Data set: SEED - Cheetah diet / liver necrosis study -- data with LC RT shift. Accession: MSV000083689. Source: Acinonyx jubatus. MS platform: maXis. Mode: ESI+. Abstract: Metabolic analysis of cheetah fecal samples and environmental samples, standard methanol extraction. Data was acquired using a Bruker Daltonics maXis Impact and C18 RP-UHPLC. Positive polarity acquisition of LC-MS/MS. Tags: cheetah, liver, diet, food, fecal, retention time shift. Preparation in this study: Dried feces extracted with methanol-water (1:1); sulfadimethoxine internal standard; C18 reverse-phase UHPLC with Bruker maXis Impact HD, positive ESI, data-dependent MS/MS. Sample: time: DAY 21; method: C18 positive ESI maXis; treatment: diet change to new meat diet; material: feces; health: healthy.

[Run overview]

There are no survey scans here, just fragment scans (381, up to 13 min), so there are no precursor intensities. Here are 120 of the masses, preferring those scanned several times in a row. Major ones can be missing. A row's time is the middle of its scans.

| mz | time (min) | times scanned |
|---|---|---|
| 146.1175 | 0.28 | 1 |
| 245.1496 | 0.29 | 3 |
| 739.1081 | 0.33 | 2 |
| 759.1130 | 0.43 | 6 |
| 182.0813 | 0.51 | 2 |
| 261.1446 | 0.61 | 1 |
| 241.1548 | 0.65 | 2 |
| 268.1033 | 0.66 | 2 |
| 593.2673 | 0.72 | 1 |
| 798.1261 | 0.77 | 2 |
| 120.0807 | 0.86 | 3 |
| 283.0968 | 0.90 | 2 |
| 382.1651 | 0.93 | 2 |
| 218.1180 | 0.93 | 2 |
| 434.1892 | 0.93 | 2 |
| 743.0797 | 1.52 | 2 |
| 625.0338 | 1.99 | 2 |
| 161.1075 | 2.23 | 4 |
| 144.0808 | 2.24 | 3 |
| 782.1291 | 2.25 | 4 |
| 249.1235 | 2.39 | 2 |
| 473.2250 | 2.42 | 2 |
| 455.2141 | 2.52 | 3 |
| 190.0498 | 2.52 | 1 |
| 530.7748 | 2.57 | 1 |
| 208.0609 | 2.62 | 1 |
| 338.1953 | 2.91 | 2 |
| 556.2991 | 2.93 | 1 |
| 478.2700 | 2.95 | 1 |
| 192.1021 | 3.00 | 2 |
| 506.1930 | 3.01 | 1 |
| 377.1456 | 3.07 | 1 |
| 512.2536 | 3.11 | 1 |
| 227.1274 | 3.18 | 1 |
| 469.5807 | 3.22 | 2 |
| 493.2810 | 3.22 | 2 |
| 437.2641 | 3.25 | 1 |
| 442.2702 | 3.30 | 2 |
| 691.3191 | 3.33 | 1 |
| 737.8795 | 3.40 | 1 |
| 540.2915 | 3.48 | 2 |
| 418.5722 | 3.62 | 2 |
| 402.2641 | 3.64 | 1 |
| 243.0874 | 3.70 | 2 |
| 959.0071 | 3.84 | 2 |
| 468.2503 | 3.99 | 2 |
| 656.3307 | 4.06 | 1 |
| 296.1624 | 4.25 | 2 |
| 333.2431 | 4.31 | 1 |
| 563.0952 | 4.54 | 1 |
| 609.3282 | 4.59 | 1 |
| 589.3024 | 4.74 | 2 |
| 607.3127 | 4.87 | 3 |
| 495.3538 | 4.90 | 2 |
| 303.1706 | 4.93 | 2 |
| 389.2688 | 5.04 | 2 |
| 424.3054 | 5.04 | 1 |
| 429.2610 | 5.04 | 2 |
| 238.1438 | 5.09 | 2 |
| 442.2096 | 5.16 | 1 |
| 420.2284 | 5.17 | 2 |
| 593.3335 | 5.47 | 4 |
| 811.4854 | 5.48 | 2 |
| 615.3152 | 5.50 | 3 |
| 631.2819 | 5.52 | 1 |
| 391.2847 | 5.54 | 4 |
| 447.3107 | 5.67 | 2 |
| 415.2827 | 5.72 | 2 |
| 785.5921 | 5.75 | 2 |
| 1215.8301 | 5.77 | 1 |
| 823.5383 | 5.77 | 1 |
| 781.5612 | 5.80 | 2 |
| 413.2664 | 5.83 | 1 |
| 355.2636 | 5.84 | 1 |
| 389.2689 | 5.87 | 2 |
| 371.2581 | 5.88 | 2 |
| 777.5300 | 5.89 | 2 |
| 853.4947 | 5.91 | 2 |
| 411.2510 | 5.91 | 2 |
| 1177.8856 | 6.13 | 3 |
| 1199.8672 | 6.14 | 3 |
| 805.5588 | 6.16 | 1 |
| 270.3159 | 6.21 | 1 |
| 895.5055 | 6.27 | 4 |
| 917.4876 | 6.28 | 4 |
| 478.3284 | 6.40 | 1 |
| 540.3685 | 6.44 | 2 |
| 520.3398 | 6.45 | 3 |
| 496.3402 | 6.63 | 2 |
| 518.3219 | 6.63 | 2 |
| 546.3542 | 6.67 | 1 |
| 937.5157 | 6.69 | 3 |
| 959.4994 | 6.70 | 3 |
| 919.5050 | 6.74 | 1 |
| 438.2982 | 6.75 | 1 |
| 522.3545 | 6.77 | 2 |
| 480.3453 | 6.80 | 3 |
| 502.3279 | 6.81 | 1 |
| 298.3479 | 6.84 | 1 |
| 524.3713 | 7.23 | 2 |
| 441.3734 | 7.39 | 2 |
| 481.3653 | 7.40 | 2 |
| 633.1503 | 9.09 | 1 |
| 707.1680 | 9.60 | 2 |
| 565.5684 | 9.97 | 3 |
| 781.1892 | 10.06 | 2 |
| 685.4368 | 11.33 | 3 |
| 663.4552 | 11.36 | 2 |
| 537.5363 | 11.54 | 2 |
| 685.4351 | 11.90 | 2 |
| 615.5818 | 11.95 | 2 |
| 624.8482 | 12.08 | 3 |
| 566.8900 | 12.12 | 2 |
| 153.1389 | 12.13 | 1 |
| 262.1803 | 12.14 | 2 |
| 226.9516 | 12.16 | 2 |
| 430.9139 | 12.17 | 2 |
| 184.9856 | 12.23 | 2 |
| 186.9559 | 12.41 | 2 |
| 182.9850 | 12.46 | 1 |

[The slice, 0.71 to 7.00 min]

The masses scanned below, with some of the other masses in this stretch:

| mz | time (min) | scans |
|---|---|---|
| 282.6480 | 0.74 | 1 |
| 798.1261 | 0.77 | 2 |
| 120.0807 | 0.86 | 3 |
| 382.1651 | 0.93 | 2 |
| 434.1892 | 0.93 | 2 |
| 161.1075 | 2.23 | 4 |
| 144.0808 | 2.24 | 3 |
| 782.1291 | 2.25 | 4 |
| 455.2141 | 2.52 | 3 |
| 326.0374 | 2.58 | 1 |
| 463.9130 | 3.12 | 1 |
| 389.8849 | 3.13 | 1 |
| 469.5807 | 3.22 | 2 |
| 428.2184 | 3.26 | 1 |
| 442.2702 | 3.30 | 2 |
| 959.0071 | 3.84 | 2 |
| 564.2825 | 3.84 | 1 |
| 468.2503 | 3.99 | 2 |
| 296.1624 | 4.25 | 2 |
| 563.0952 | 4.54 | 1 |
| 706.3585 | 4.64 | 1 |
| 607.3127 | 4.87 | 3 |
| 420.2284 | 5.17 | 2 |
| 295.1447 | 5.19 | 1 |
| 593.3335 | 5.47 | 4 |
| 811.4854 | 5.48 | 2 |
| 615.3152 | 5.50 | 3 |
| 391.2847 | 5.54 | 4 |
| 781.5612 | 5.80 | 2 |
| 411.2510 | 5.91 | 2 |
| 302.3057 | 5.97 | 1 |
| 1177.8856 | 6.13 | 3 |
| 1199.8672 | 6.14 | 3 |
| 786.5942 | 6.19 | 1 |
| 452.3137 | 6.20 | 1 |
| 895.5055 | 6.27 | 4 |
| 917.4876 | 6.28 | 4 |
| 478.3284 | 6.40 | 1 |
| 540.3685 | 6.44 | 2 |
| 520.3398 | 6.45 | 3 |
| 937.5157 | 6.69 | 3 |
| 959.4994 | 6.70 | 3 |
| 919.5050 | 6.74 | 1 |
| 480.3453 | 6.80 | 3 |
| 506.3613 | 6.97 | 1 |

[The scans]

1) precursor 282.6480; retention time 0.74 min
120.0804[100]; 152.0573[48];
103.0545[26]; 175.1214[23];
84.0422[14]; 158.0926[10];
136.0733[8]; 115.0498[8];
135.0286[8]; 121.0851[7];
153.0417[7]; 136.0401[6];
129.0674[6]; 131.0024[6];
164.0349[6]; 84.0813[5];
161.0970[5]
No formula scored well. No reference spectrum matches.

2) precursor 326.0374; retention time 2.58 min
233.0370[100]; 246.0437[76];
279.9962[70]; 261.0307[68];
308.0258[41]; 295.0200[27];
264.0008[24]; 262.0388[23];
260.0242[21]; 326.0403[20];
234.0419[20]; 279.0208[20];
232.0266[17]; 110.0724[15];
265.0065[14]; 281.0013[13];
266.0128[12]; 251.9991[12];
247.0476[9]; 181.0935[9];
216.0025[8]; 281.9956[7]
Likely Urothion, CSc1c(C(O)CO)sc2nc3nc(N)[nH]c(=O)c3nc12 (C11H11N5O3S2, [M+H]+). Estimated probability 0.77.
Peak assignments:
- m/z 326.0403 C11H12N5O3S2+ (precursor)
- m/z 295.0200 C10H9N5O2S2+•
- m/z 279.9962 C9H6N5O2S2+
- m/z 264.0008 C9H6N5OS2+ (piece *c1sc2nc3nc(N)[nH]c(=O)c3nc2c1SC)
- m/z 262.0388 C10H8N5O2S+
- m/z 261.0307 C10H7N5O2S+•
- m/z 260.0242 C10H6N5O2S+
- m/z 246.0437 C10H8N5OS+
Candidates for C11H11N5O3S2 [M+H]+, with the chance of each:
- Urothion, CSc1c(C(O)CO)sc2nc3nc(N)[nH]c(=O)c3nc12 0.77
- not listed 0.23

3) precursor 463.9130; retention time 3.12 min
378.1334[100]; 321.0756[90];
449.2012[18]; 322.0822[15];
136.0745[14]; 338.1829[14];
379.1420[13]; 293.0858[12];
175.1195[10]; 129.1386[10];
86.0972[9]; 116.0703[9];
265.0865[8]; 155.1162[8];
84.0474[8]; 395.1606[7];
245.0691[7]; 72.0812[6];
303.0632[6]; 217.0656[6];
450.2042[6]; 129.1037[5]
By mass alone: 129.1386 C7H17N2+, 116.0703 C5H10NO2+, 72.0812 C4H10N+. No formula scored well. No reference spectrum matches.

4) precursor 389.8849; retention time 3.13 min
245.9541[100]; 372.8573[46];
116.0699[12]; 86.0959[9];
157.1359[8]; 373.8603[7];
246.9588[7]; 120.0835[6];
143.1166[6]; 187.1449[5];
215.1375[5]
Precursor loses NH3 to 372.8573. By mass alone: 86.0959 C5H12N+. No formula scored well. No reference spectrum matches.

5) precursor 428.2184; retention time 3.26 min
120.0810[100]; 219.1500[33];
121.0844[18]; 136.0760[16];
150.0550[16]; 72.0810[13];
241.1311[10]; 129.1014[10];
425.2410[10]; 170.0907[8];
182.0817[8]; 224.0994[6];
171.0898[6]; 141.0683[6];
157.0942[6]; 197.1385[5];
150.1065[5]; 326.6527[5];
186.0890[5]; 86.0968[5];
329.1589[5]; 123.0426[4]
[M+H]+ of C23H29N3O5; a weak lead is Val-Phe-Tyr, CC(C)C(N)C(=O)NC(Cc1ccccc1)C(=O)NC(Cc1ccc(O)cc1)C(=O)O or something close to it. Estimated probability 0.53.
Peak assignments:
- m/z 241.1311 C12H19NO4+•
- m/z 219.1500 C13H19N2O+
- m/z 182.0817 C9H12NO3+
- m/z 150.0550 C8H8NO2+
- m/z 136.0760 C8H10NO+
- m/z 129.1014 C6H13N2O+
- m/z 120.0810 C8H10N+
- m/z 86.0968 C5H12N+
- m/z 72.0810 C4H10N+

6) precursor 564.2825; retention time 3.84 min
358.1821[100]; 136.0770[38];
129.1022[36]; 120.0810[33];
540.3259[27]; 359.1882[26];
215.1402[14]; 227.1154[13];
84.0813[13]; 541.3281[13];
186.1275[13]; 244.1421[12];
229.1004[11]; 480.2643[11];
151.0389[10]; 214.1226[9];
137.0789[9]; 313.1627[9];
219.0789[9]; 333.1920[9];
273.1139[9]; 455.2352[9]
By mass alone: 129.1022 C6H13N2O+, 120.0810 C8H10N+, 84.0813 C5H10N+. Possible markers: 120.0810 (phenylalanine immonium). No formula scored well. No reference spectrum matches.

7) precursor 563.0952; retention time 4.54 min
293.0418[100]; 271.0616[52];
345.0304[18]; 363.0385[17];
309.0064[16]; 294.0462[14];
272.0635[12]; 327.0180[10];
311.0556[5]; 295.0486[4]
Composition C30H20NaO10+; not identified further.

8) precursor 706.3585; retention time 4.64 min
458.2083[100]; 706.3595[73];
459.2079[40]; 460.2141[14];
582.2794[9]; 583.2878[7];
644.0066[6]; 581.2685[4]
No formula scored well. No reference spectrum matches.

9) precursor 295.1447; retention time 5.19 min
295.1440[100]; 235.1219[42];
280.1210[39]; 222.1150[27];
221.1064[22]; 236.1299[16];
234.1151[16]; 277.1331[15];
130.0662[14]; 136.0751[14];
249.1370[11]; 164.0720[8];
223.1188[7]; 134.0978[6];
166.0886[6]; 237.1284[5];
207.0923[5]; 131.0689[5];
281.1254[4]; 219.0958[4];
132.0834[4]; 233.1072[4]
Composition C18H19N2O2+; not identified further.

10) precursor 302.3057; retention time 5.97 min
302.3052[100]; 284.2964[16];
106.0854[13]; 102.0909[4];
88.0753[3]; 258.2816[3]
Ion C18H40NO2+, likely [M+H]+ of C18H39NO2; structure open. This scan alone may not settle the call. Estimated probability 0.84.
Peak assignments:
- m/z 302.3052 C18H40NO2+ (precursor)
- m/z 106.0854 C4H12NO2+
- m/z 102.0909 C5H12NO+
- m/z 88.0753 C4H10NO+
Candidates, with the chance of each:
- 2,2'-(Tetradecylimino)diethanol, CCCCCCCCCCCCCCN(CCO)CCO as [M+H]+ 0.11
- stearic acid, CCCCCCCCCCCCCCCCCC(=O)O as [M+NH4]+ 0.04
- not listed 0.85

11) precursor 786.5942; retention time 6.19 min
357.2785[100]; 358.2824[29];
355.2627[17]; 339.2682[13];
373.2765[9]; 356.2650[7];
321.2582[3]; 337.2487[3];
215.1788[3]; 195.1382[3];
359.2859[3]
Composition C48H81O8+; not identified further. What was isolated is the M+1 isotope of that ion. Estimated probability 0.96.

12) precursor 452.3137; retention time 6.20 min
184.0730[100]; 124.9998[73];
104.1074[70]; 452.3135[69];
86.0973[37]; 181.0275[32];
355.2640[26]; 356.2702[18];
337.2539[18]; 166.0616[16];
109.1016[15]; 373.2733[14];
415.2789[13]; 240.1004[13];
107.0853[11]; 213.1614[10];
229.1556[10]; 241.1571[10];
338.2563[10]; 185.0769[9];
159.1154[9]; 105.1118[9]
Probably LPC O-14:1, C22H46NO6P, as [M+H]+. Estimated probability 0.76.
Peak assignments:
- m/z 452.3135 C22H47NO6P+ (precursor)
- m/z 241.1571 C10H26O4P+
- m/z 240.1004 C8H19NO5P+
- m/z 184.0730 C5H15NO4P+
- m/z 166.0616 C9H10O3+•
- m/z 124.9998 C2H6O4P+
- m/z 109.1016 C8H13+
- m/z 107.0853 C8H11+
- m/z 104.1074 C5H14NO+
- m/z 86.0973 C5H12N+

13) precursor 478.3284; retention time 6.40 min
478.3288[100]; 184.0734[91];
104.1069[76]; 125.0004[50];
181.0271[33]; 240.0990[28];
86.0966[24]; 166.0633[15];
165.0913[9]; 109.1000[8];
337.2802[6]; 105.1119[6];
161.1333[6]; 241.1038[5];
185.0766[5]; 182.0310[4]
Ion C24H49NO6P+, likely [M+H]+ of C24H48NO6P; structure open. Estimated probability 0.90.
Peak assignments:
- m/z 478.3288 C24H49NO6P+ (precursor)
- m/z 240.0990 C8H19NO5P+
- m/z 184.0734 C5H15NO4P+
- m/z 181.0271 C5H10O5P+
- m/z 166.0633 C5H13NO3P+
- m/z 165.0913 C10H13O2+
- m/z 161.1333 C12H17+
- m/z 125.0004 C2H6O4P+
- m/z 104.1069 C5H14NO+
- m/z 86.0966 C5H12N+

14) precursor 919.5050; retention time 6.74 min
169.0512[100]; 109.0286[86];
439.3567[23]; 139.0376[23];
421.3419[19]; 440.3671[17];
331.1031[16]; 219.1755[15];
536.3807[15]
Composition C49H75O16+; not identified further.

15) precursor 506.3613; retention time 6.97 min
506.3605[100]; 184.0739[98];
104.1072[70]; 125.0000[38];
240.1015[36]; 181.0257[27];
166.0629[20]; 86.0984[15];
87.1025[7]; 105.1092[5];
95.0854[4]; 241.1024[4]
Tentatively the lipid LPC O-18:2 (C26H52NO6P, [M+H]+). Estimated probability 0.51.
Peak assignments:
- m/z 506.3605 C26H53NO6P+ (precursor)
- m/z 184.0739 C5H15NO4P+
- m/z 181.0257 C5H10O5P+
- m/z 166.0629 C5H13NO3P+
- m/z 125.0000 C2H6O4P+
- m/z 104.1072 C5H14NO+
- m/z 95.0854 C7H11+

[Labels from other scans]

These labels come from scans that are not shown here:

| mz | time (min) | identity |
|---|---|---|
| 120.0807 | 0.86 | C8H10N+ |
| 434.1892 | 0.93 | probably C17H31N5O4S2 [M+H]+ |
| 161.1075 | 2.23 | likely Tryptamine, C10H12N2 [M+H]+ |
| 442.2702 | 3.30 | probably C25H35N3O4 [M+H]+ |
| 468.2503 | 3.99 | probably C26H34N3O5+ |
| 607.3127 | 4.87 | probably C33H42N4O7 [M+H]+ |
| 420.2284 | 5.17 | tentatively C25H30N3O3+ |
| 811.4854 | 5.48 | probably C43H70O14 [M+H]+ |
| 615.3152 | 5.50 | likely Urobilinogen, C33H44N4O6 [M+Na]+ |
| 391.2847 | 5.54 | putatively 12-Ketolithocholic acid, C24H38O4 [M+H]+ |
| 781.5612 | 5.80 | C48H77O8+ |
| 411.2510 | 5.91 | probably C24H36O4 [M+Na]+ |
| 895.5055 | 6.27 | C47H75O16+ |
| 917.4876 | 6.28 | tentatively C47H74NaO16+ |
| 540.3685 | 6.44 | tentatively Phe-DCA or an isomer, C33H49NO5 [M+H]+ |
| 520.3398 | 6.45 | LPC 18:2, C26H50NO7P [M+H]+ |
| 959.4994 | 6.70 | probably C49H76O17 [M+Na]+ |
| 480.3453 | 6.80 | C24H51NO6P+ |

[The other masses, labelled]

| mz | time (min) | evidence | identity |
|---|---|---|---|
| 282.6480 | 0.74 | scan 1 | not assigned |
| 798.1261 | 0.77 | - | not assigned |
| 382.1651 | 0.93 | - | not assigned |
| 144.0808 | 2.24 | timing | probably [M+H-NH3]+ of the molecule that gives 161.1075 (likely Tryptamine) |
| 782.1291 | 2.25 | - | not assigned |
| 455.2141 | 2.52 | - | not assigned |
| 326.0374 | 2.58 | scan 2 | likely Urothion, C11H11N5O3S2 [M+H]+ |
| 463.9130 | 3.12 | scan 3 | not assigned |
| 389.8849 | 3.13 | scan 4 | not assigned |
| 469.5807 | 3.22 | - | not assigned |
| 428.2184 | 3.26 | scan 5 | tentatively Val-Phe-Tyr or an isomer, C23H29N3O5 [M+H]+ |
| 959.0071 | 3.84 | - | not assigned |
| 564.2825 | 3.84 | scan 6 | not assigned |
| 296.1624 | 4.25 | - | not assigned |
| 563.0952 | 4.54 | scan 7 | probably C30H20NaO10+ |
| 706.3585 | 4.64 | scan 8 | not assigned |
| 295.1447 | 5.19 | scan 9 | probably C18H19N2O2+ |
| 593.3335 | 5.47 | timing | probably [M+H]+ of the molecule that gives 615.3152 (likely Urobilinogen) |
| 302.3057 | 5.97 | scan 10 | probably C18H39NO2 [M+H]+ |
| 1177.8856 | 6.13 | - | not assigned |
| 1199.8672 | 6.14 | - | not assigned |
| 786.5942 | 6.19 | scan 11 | perhaps an isotope peak of C48H81O8+ |
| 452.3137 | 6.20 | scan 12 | likely LPC O-14:1, C22H46NO6P [M+H]+ |
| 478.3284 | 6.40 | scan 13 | probably C24H48NO6P [M+H]+ |
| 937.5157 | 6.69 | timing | probably [M+H]+ of the molecule that gives 959.4994 (C49H76O17) |
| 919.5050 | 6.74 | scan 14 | probably C49H75O16+ |
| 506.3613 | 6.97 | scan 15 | tentatively LPC O-18:2, C26H52NO6P [M+H]+ |

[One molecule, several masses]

- At 2.23 min, 2 masses probably come from one molecule, likely Tryptamine (C10H12N2): 161.1075 [M+H]+ and 144.0808 [M+H-NH3]+.
- At 5.50 min, 2 masses probably come from one molecule, likely Urobilinogen (C33H44N4O6): 615.3152 [M+Na]+ and 593.3335 [M+H]+.
- At 6.70 min, 2 masses probably come from one molecule, C49H76O17: 959.4994 [M+Na]+ and 937.5157 [M+H]+.